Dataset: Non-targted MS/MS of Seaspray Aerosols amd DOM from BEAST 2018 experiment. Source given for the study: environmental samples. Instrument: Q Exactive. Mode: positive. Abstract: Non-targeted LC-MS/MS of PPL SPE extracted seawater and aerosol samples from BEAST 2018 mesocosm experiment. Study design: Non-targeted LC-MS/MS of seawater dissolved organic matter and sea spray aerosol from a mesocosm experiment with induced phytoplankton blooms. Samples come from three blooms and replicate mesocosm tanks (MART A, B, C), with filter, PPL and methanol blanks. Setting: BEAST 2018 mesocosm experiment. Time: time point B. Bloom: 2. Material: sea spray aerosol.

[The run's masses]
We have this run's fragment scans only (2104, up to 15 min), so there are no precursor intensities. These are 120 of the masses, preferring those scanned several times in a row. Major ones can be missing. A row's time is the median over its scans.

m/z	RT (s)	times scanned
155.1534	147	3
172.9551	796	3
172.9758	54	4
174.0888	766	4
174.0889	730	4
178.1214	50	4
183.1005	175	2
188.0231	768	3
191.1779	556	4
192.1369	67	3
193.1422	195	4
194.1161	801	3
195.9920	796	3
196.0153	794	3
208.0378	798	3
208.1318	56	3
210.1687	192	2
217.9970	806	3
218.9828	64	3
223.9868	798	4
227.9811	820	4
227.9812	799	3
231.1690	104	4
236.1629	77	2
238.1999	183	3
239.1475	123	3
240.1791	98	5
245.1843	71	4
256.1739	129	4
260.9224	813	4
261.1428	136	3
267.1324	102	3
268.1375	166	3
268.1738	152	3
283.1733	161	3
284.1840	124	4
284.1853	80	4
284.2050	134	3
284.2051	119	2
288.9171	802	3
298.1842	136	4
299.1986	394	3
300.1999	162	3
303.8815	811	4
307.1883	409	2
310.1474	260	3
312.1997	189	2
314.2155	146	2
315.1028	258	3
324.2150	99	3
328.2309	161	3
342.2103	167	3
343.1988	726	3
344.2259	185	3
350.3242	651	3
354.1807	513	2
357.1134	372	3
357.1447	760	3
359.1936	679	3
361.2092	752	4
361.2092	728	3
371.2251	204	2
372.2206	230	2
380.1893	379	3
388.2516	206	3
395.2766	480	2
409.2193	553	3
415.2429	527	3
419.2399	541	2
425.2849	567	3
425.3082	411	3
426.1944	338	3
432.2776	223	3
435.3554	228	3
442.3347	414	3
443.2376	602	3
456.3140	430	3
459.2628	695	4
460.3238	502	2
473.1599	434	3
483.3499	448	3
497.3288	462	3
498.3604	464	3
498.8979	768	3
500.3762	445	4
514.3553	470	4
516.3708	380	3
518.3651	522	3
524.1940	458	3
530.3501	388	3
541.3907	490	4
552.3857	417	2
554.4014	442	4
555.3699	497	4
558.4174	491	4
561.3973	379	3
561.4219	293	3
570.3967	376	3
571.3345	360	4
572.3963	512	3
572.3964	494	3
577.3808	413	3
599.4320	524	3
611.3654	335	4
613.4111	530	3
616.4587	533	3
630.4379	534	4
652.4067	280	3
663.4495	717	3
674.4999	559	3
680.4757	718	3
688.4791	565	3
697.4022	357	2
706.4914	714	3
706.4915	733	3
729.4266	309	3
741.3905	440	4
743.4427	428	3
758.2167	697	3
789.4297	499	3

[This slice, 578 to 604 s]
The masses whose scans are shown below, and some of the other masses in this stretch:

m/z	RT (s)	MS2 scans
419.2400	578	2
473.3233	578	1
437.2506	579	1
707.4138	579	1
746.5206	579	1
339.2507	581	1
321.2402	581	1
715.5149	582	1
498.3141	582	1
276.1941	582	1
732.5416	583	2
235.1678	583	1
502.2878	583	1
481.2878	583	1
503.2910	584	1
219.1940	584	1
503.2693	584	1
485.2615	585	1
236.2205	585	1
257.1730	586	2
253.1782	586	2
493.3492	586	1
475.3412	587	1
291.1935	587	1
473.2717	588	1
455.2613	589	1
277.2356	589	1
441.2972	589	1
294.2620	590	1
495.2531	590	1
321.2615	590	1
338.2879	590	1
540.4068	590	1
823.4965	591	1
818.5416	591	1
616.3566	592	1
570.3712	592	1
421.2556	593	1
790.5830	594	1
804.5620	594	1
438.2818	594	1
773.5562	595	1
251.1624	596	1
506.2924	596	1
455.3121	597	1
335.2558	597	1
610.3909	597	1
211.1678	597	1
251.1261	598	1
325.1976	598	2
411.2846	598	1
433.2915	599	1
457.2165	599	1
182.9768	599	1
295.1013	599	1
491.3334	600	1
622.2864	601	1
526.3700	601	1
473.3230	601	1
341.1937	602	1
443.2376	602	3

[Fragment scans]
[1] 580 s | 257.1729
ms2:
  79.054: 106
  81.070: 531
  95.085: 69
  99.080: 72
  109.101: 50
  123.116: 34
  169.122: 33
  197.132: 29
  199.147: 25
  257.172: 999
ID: The ion is C14H25O4+.
Annotated peaks: m/z 257.172 C14H25O4+ (precursor) | m/z 169.122 C10H17O2+ (loss of C4H8O2) | m/z 123.116 C9H15+ | m/z 109.101 C8H13+ | m/z 99.080 C6H11O+ | m/z 95.085 C7H11+ | m/z 81.070 C6H9+ | m/z 79.054 C6H7+

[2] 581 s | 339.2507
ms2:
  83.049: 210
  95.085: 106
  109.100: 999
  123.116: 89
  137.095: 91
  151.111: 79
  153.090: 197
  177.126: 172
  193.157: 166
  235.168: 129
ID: Ion C20H35O4+, likely [M+H]+ of C20H34O4; structure open.
Annotated peaks: m/z 235.168 C15H23O2+ | m/z 193.157 C13H21O+ | m/z 177.126 C12H17O+ | m/z 153.090 C9H13O2+ | m/z 151.111 C10H15O+ | m/z 137.095 C9H13O+ | m/z 123.116 C9H15+ | m/z 109.100 C8H13+ | m/z 95.085 C7H11+ | m/z 83.049 C5H7O+

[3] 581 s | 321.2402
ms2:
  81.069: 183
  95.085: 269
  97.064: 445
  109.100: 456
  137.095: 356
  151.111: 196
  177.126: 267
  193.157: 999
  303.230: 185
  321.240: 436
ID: Appears at about the same time as scan 2, and the two masses fit one molecule, C20H34O4, as [M+H]+ there and [M+H-H2O]+ here. The ion is then C20H33O3+.
Annotated peaks: m/z 321.240 C20H33O3+ (precursor) | m/z 303.230 C20H31O2+ (loss of H2O) | m/z 193.157 C13H21O+ | m/z 177.126 C12H17O+ | m/z 151.111 C10H15O+ | m/z 137.095 C9H13O+ | m/z 109.100 C8H13+ | m/z 97.064 C6H9O+ | m/z 95.085 C7H11+ | m/z 81.069 C6H9+

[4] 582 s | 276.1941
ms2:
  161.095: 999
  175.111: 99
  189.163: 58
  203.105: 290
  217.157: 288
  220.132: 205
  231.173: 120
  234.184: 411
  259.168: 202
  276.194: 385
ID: The ion is C17H26NO2+.
Annotated peaks: m/z 276.194 C17H26NO2+ (precursor) | m/z 259.168 C17H23O2+ (loss of NH3) | m/z 234.184 C15H24NO+ (loss of C2H2O) | m/z 231.173 C16H23O+ (loss of CH3NO) | m/z 220.132 C13H18NO2+ (loss of C4H8) | m/z 217.157 C15H21O+ (loss of C2H5NO) | m/z 203.105 C13H15O2+ (loss of C4H11N) | m/z 189.163 C14H21+ (loss of C3H5NO2) | m/z 175.111 C12H15O+ | m/z 161.095 C11H13O+

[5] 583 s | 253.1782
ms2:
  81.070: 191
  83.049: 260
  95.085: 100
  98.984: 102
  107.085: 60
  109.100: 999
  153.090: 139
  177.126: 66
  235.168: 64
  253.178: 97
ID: Ion C15H25O3+, likely [M+H]+ of C15H24O3; structure open.
Annotated peaks: m/z 253.178 C15H25O3+ (precursor) | m/z 235.168 C15H23O2+ (loss of H2O) | m/z 177.126 C12H17O+ (loss of C3H8O2) | m/z 153.090 C9H13O2+ | m/z 109.100 C8H13+ | m/z 107.085 C8H11+ | m/z 95.085 C7H11+ | m/z 83.049 C5H7O+ | m/z 81.070 C6H9+

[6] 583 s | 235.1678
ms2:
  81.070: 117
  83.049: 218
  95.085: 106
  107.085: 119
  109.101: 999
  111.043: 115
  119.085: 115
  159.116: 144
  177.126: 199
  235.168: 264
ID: Ion C15H23O2+, likely [M+H]+ of C15H22O2; structure open.
Annotated peaks: m/z 235.168 C15H23O2+ (precursor) | m/z 177.126 C12H17O+ (loss of C3H6O) | m/z 159.116 C12H15+ (loss of C3H8O2) | m/z 119.085 C9H11+ | m/z 111.043 C6H7O2+ | m/z 109.101 C8H13+ | m/z 107.085 C8H11+ | m/z 95.085 C7H11+ | m/z 83.049 C5H7O+ | m/z 81.070 C6H9+

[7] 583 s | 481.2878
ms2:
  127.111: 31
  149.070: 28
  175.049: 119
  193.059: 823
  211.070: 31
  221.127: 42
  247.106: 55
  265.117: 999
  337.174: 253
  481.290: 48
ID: Ion formula probably C25H41N2O7+.
Annotated peaks: m/z 481.290 C25H41N2O7+ (precursor) | m/z 337.174 C17H25N2O5+ | m/z 265.117 C13H17N2O4+ | m/z 247.106 C13H15N2O3+ | m/z 221.127 C12H17N2O2+ | m/z 193.059 C9H9N2O3+ | m/z 175.049 C9H7N2O2+

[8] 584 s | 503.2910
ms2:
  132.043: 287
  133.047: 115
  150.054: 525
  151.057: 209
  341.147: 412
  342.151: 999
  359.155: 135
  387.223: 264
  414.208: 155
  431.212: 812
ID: No annotation.

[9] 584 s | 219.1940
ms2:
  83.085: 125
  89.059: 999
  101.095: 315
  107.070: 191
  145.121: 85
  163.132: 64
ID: The ion is C12H27O3+. Class: Organooxygen compounds.
Annotated peaks: m/z 163.132 C8H19O3+ (loss of C4H8) | m/z 145.121 C8H17O2+ (loss of C4H10O) | m/z 107.070 C4H11O3+ | m/z 101.095 C6H13O+ | m/z 83.085 C6H11+

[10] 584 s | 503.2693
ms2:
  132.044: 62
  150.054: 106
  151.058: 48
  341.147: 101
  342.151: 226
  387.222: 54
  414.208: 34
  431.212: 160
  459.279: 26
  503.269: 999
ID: Neutral losses: CO2 to 459.279.

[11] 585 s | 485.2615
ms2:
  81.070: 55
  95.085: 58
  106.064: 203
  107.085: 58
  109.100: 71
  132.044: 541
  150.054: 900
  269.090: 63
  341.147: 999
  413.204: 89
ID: Ion formula probably C27H37N2O6+.
Annotated peaks: m/z 413.204 C23H29N2O5+ (loss of C4H8O) | m/z 341.147 C19H21N2O4+ | m/z 269.090 C15H13N2O3+ | m/z 150.054 C8H8NO2+ | m/z 132.044 C8H6NO+ | m/z 109.100 C8H13+ | m/z 107.085 C8H11+ | m/z 106.064 C7H8N+ | m/z 95.085 C7H11+ | m/z 81.070 C6H9+

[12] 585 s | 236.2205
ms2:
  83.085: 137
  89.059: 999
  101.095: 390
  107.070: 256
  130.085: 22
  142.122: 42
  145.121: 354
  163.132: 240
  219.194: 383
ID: [M+NH4]+ of C12H26O3, probably 1-[2-(2-butoxyethoxy)ethoxy]butane, CCCCOCCOCCOCCCC. Class: Organooxygen compounds.
Chance of each structure for C12H26O3 [M+NH4]+: 1-[2-(2-butoxyethoxy)ethoxy]butane, CCCCOCCOCCOCCCC: 80% | something else: 20%
Annotated peaks: m/z 219.194 C12H27O3+ (loss of NH3) | m/z 163.132 C8H19O3+ (*OCCOCCOCCCC) | m/z 107.070 C4H11O3+ | m/z 101.095 C6H13O+ (*CCOCCCC) | m/z 83.085 C6H11+

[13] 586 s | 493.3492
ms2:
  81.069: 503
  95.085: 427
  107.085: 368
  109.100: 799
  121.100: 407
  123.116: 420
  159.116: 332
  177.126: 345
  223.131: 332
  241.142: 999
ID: The ion is C29H49O6+.
Annotated peaks: m/z 241.142 C13H21O4+ | m/z 223.131 C13H19O3+ | m/z 177.126 C12H17O+ | m/z 159.116 C12H15+ | m/z 123.116 C9H15+ | m/z 121.100 C9H13+ | m/z 109.100 C8H13+ | m/z 107.085 C8H11+ | m/z 95.085 C7H11+ | m/z 81.069 C6H9+

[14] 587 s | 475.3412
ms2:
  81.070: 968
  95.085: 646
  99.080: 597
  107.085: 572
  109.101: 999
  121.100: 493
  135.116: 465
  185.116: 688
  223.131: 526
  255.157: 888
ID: Ion formula probably C25H48NO7+. What was isolated is the M+1 isotope of that ion.

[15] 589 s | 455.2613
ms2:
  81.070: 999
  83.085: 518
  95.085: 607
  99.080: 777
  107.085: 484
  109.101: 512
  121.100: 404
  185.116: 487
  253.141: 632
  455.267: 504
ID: Formula candidates: C24H39O8+ 0.73. Assuming C24H39O8+: assigned ions: 253.141 C14H21O4+, 185.116 C10H17O3+, 121.100 C9H13+, 109.101 C8H13+, 107.085 C8H11+, 99.080 C6H11O+, 95.085 C7H11+, 83.085 C6H11+, 81.070 C6H9+. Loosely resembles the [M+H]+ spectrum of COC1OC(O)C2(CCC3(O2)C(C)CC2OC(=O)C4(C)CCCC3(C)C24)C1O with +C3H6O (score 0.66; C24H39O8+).

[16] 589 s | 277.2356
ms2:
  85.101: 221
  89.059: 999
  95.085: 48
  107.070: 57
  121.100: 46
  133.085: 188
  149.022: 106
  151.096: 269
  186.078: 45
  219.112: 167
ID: [M+H]+ of C15H32O4; best candidate, uncertain: 2-[2-(2-nonoxyethoxy)ethoxy]ethanol, CCCCCCCCCOCCOCCOCCO.
Chance of each structure for C15H32O4 [M+H]+: 2-[2-(2-nonoxyethoxy)ethoxy]ethanol, CCCCCCCCCOCCOCCOCCO: 63% | something else: 37%
Annotated peaks: m/z 151.096 C6H15O4+ | m/z 121.100 C9H13+ | m/z 107.070 C4H11O3+ | m/z 95.085 C7H11+ | m/z 85.101 C6H13+

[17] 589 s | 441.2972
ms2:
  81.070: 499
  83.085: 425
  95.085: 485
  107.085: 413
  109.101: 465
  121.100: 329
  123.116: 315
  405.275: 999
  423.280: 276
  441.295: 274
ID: Ion formula probably C28H41O4+.
Annotated peaks: m/z 441.295 C28H41O4+ (precursor) | m/z 405.275 C28H37O2+ (loss of 2 H2O) | m/z 123.116 C9H15+ | m/z 121.100 C9H13+ | m/z 109.101 C8H13+ | m/z 107.085 C8H11+ | m/z 95.085 C7H11+ | m/z 83.085 C6H11+ | m/z 81.070 C6H9+

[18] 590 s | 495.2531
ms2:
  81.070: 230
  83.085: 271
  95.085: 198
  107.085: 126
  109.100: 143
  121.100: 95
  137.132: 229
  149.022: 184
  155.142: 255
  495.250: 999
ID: By mass alone: 155.142 C10H19O+, 137.132 C10H17+, 121.100 C9H13+, 109.100 C8H13+, 107.085 C8H11+, 95.085 C7H11+, 83.085 C6H11+, 81.070 C6H9+. Formula candidates: C30H39O4S+ 0.33; C24H40NaO9+ 0.13.

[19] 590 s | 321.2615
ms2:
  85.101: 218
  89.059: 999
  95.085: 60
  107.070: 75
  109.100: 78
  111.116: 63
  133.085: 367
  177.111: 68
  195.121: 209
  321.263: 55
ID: Tentatively 2-[2-[2-(2-nonoxyethoxy)ethoxy]ethoxy]ethanol, CCCCCCCCCOCCOCCOCCOCCO or a related isomer (C17H36O5, [M+H]+). Class: Organooxygen compounds.
Chance of each structure for C17H36O5 [M+H]+: 2-[2-[2-(2-nonoxyethoxy)ethoxy]ethoxy]ethanol, CCCCCCCCCOCCOCCOCCOCCO: 20% | something else: 80%
Annotated peaks: m/z 321.263 C17H37O5+ (precursor) | m/z 195.121 C8H19O5+ | m/z 111.116 C8H15+ | m/z 109.100 C8H13+ | m/z 107.070 C4H11O3+ | m/z 95.085 C7H11+ | m/z 85.101 C6H13+

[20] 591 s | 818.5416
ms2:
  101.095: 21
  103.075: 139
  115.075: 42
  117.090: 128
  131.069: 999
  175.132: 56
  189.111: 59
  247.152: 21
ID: Ion formula probably C39H80NO16+.
Annotated peaks: m/z 189.111 C9H17O4+ | m/z 175.132 C9H19O3+ | m/z 131.069 C6H11O3+ | m/z 117.090 C6H13O2+ | m/z 115.075 C6H11O2+ | m/z 103.075 C5H11O2+

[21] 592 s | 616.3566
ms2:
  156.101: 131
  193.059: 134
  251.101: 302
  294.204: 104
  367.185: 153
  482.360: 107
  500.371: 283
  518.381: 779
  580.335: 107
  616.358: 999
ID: Ion C31H55NO9P+, likely [M+H]+ of C31H54NO9P; structure open. Another ion of the same compound would help confirm this.
Annotated peaks: m/z 616.358 C31H55NO9P+ (precursor) | m/z 580.335 C31H51NO7P+ (loss of 2 H2O) | m/z 518.381 C31H52NO5+ (loss of H3PO4) | m/z 367.185 C16H32O7P+ | m/z 294.204 C17H28NO3+ | m/z 156.101 C8H14NO2+

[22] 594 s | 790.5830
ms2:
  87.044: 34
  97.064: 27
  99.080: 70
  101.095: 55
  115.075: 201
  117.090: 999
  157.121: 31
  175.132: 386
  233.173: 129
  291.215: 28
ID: [M+NH4]+ of C39H80O14, probably CC(O)COC(C)COC(C)COC(C)COC(C)COC(C)COC(C)COC(C)COC(C)COC(C)COC(C)COC(C)COC(C)CO. Class: Organooxygen compounds.
Chance of each structure for C39H80O14 [M+NH4]+: CC(O)COC(C)COC(C)COC(C)COC(C)COC(C)COC(C)COC(C)COC(C)COC(C)COC(C)COC(C)COC(C)CO: 76% | something else: 24%
Annotated peaks: m/z 233.173 C12H25O4+ | m/z 175.132 C9H19O3+ | m/z 117.090 C6H13O2+ | m/z 115.075 C6H11O2+ | m/z 101.095 C6H13O+ | m/z 99.080 C6H11O+

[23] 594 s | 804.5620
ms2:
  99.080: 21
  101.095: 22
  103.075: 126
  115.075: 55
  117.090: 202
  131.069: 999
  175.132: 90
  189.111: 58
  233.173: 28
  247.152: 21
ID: Ion C39H82NO15+, likely [M+NH4]+ of C39H78O15; structure open.
Chance of each structure for C39H78O15 [M+NH4]+: CC(O)COC(C)COC(C)COC(C)COC(C)COC(C)COC(C)COC(C)COC(C)COC(C)COC(C)COC(C)COC(C)C(=O)O (in silico): 7% | CC(O)COC(C)COC(C)COC(C)COC(C)COC(C)COC(C)COC(C)COC(C)COC(C)COC(C)COC(C)COCCC(=O)O: 6% | something else: 87%
Annotated peaks: m/z 189.111 C9H17O4+ | m/z 175.132 C9H19O3+ | m/z 131.069 C6H11O3+ | m/z 117.090 C6H13O2+ | m/z 115.075 C6H11O2+ | m/z 103.075 C5H11O2+

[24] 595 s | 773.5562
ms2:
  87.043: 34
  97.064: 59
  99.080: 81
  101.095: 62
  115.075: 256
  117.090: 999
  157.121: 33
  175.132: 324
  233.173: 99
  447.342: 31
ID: Comes out with scan 22, and together they fit one molecule, C39H80O14, as [M+NH4]+ there and [M+H]+ here. [M+H]+ of C39H80O14; best candidate, uncertain: CC(O)COC(C)COC(C)COC(C)COC(C)COC(C)COC(C)COC(C)COC(C)COC(C)COC(C)COC(C)COC(C)CO. Class: Organooxygen compounds.
Chance of each structure for C39H80O14 [M+H]+: CC(O)COC(C)COC(C)COC(C)COC(C)COC(C)COC(C)COC(C)COC(C)COC(C)COC(C)COC(C)COC(C)CO: 63% | something else: 37%
Annotated peaks: m/z 233.173 C12H25O4+ | m/z 175.132 C9H19O3+ | m/z 117.090 C6H13O2+ | m/z 115.075 C6H11O2+ | m/z 101.095 C6H13O+ | m/z 99.080 C6H11O+ | m/z 97.064 C6H9O+

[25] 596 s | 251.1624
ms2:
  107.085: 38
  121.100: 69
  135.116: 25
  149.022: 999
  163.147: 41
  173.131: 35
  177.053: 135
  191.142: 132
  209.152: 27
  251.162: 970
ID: Ion C15H23O3+, likely [M+H]+ of C15H22O3; structure open. Much of the strong signal is not assigned to this ion.

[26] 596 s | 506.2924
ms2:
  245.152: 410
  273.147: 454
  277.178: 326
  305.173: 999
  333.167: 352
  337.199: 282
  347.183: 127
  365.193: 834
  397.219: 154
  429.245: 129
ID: Ion formula probably C24H44NO10+. Another ion of the same compound would help confirm this. Much of the strong signal is not assigned to this ion.

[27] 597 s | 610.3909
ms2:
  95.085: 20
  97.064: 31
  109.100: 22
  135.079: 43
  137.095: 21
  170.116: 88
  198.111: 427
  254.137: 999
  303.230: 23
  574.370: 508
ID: Neutral losses: 2 H2O to 574.370. Formula candidates: C33H56NO9+ 0.82. Assuming C33H56NO9+: fragment formulas: 574.370 C33H52NO7+, 254.137 C13H20NO4+, 198.111 C10H16NO3+, 170.116 C9H16NO2+, 135.079 C9H11O+.

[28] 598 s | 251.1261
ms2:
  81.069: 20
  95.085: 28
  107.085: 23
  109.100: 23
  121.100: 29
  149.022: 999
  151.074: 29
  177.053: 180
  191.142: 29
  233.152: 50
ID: Ion C14H19O4+, likely [M+H]+ of C14H18O4; structure open. Class: Benzene and substituted derivatives.
Annotated peaks: m/z 177.053 C10H9O3+ (loss of C4H10O) | m/z 149.022 C8H5O3+

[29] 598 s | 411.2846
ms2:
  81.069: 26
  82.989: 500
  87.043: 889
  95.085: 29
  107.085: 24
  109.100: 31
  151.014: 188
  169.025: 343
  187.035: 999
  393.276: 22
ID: Formula candidates: C20H44O6P+ 0.55; C25H40NaO3+ 0.13. If right, neutral C20H43O6P, [M+H]+. Assuming C20H44O6P+: fragment formulas: 187.035 C4H12O6P+, 169.025 C4H10O5P+, 151.014 C4H8O4P+, 87.043 C4H7O2+, 82.989 H4O3P+.

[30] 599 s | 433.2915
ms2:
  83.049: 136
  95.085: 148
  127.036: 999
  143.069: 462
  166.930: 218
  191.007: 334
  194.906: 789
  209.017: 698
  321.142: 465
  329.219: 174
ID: By mass alone: 143.069 C7H11O3+, 95.085 C7H11+, 83.049 C5H7O+.

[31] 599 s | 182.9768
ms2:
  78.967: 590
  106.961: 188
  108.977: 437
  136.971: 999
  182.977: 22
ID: [M+H]+ of C4H6O4S2; best candidate, uncertain: 2-(carboxymethyldisulfanyl)acetic acid, O=C(O)CSSCC(=O)O. Class: Carboxylic acids and derivatives.
Chance of each structure for C4H6O4S2 [M+H]+: 2-(carboxymethyldisulfanyl)acetic acid, O=C(O)CSSCC(=O)O: 56% | (2-sulfanylacetyl)sulfanyl 2-hydroxyacetate, O=C(CO)OSC(=O)CS: 3% | something else: 41%
Annotated peaks: m/z 182.977 C4H7O4S2+ (precursor) | m/z 136.971 C3H5O2S2+ (loss of CH2O2) | m/z 108.977 C2H5OS2+ (loss of C2H2O3) | m/z 106.961 C2H3OS2+ (loss of C2H4O3) | m/z 78.967 CH3S2+

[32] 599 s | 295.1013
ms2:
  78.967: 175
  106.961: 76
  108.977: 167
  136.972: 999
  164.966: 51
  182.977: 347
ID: Ion C12H23O4S2+, likely [M+H]+ of C12H22O4S2; structure open. Class: Carboxylic acids and derivatives.
Annotated peaks: m/z 182.977 C4H7O4S2+ | m/z 164.966 C4H5O3S2+ | m/z 136.972 C3H5O2S2+ | m/z 108.977 C2H5OS2+ | m/z 106.961 C2H3OS2+ | m/z 78.967 CH3S2+

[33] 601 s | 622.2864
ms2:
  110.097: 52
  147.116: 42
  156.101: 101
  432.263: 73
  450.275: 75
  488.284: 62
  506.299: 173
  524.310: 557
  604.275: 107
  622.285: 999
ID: Neutral losses: H2O to 604.275, H3PO4 to 524.310. By mass alone: 156.101 C8H14NO2+, 147.116 C11H15+.

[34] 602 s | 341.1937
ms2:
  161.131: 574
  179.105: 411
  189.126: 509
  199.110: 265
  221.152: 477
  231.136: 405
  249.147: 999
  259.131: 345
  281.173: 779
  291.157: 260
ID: Ion C18H29O6+, likely [M+H]+ of C18H28O6; structure open.
Annotated peaks: m/z 291.157 C17H23O4+ | m/z 281.173 C16H25O4+ (loss of C2H4O2) | m/z 259.131 C16H19O3+ | m/z 249.147 C15H21O3+ (loss of C3H8O3) | m/z 231.136 C15H19O2+ | m/z 221.152 C14H21O2+ | m/z 189.126 C13H17O+ | m/z 179.105 C11H15O2+ | m/z 161.131 C12H17+

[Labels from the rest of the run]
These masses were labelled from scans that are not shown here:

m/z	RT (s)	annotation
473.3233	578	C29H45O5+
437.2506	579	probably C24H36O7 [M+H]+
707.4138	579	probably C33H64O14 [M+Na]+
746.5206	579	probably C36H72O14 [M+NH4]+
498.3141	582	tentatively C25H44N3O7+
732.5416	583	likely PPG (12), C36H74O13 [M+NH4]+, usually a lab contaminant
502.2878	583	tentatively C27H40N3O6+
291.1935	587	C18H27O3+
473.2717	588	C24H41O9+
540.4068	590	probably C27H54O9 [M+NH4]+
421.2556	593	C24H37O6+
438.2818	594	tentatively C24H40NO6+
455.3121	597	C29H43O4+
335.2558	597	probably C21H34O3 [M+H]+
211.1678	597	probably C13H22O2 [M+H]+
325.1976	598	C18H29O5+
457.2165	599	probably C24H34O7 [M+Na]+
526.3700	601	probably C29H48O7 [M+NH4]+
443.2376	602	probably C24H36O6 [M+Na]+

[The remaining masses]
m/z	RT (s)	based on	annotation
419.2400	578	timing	probably [M+H-H2O]+ of the molecule that gives 437.2506 (C24H36O7)
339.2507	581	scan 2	probably C20H34O4 [M+H]+
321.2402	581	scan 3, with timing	probably [M+H-H2O]+ of the molecule that gives 339.2507 (C20H34O4)
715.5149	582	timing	probably [M+H]+ of the molecule that gives 732.5416 (likely PPG (12)), usually a lab contaminant
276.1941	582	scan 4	C17H26NO2+
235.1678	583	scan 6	probably C15H22O2 [M+H]+
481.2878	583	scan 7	tentatively C25H41N2O7+
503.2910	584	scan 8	not assigned
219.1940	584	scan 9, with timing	probably [M+H]+ of the molecule that gives 236.2205 (likely 1-[2-(2-butoxyethoxy)ethoxy]butane), usually a lab contaminant
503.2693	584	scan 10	not assigned
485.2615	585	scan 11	tentatively C27H37N2O6+
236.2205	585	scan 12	likely 1-[2-(2-butoxyethoxy)ethoxy]butane, C12H26O3 [M+NH4]+, usually a lab contaminant
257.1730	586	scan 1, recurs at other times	C14H25O4+ (perhaps background, or a peak's tail)
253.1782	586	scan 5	probably C15H24O3 [M+H]+
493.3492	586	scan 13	C29H49O6+
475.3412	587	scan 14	perhaps an isotope peak of C25H48NO7+
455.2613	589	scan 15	not assigned
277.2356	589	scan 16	tentatively 2-[2-(2-nonoxyethoxy)ethoxy]ethanol, C15H32O4 [M+H]+, usually a lab contaminant
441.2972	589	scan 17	tentatively C28H41O4+
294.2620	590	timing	probably [M+NH4]+ of the molecule that gives 277.2356 (tentatively 2-[2-(2-nonoxyethoxy)ethoxy]ethanol), usually a lab contaminant
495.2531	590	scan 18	not assigned
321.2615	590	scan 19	tentatively 2-[2-[2-(2-nonoxyethoxy)ethoxy]ethoxy]ethanol or an isomer, C17H36O5 [M+H]+, usually a lab contaminant
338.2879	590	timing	probably [M+NH4]+ of the molecule that gives 321.2615 (C17H36O5), usually a lab contaminant
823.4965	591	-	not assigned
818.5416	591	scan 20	tentatively C39H80NO16+
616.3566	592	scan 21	probably C31H54NO9P [M+H]+
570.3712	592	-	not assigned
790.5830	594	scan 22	likely CC(O)COC(C)COC(C)COC(C)COC(C)COC(C)COC(C)COC(C)COC(C)COC(C)COC(C)COC(C)COC(C)CO, C39H80O14 [M+NH4]+, usually a lab contaminant
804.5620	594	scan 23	probably C39H78O15 [M+NH4]+
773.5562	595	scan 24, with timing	probably [M+H]+ of the molecule that gives 790.5830 (C39H80O14), usually a lab contaminant
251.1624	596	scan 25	probably C15H22O3 [M+H]+ (the spectrum may be mixed)
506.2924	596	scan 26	tentatively C24H44NO10+ (the spectrum may be mixed)
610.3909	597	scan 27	not assigned
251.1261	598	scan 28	probably C14H18O4 [M+H]+
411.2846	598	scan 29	not assigned
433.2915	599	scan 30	not assigned
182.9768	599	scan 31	tentatively 2-(carboxymethyldisulfanyl)acetic acid, C4H6O4S2 [M+H]+
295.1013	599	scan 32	probably C12H22O4S2 [M+H]+
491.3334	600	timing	probably [M+H-H2O]+ of the molecule that gives 526.3700 (C29H48O7)
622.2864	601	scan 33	not assigned
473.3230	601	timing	probably [M+H-2H2O]+ of the molecule that gives 526.3700 (C29H48O7)
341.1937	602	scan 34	probably C18H28O6 [M+H]+

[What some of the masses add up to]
- At 579 s, 2 masses probably come from one molecule, C24H36O7: 437.2506 [M+H]+ and 419.2400 [M+H-H2O]+.
- At 581 s, 2 masses probably come from one molecule, C20H34O4: 339.2507 [M+H]+ and 321.2402 [M+H-H2O]+.
- At 583 s, 2 masses probably come from one molecule, likely PPG (12) (C36H74O13), usually a lab contaminant: 732.5416 [M+NH4]+ and 715.5149 [M+H]+.
- At 585 s, 2 masses probably come from one molecule, likely 1-[2-(2-butoxyethoxy)ethoxy]butane (C12H26O3), usually a lab contaminant: 236.2205 [M+NH4]+ and 219.1940 [M+H]+.
- At 589 s, 2 masses probably come from one molecule, tentatively 2-[2-(2-nonoxyethoxy)ethoxy]ethanol (C15H32O4), usually a lab contaminant: 277.2356 [M+H]+ and 294.2620 [M+NH4]+.
- At 590 s, 2 masses probably come from one molecule, tentatively 2-[2-[2-(2-nonoxyethoxy)ethoxy]ethoxy]ethanol or an isomer (C17H36O5), usually a lab contaminant: 321.2615 [M+H]+ and 338.2879 [M+NH4]+.
- At 594 s, 2 masses probably come from one molecule, likely CC(O)COC(C)COC(C)COC(C)COC(C)COC(C)COC(C)COC(C)COC(C)COC(C)COC(C)COC(C)COC(C)CO (C39H80O14), usually a lab contaminant: 790.5830 [M+NH4]+ and 773.5562 [M+H]+.
- At 601 s, 3 masses probably come from one molecule, C29H48O7: 526.3700 [M+NH4]+, 491.3334 [M+H-H2O]+ and 473.3230 [M+H-2H2O]+.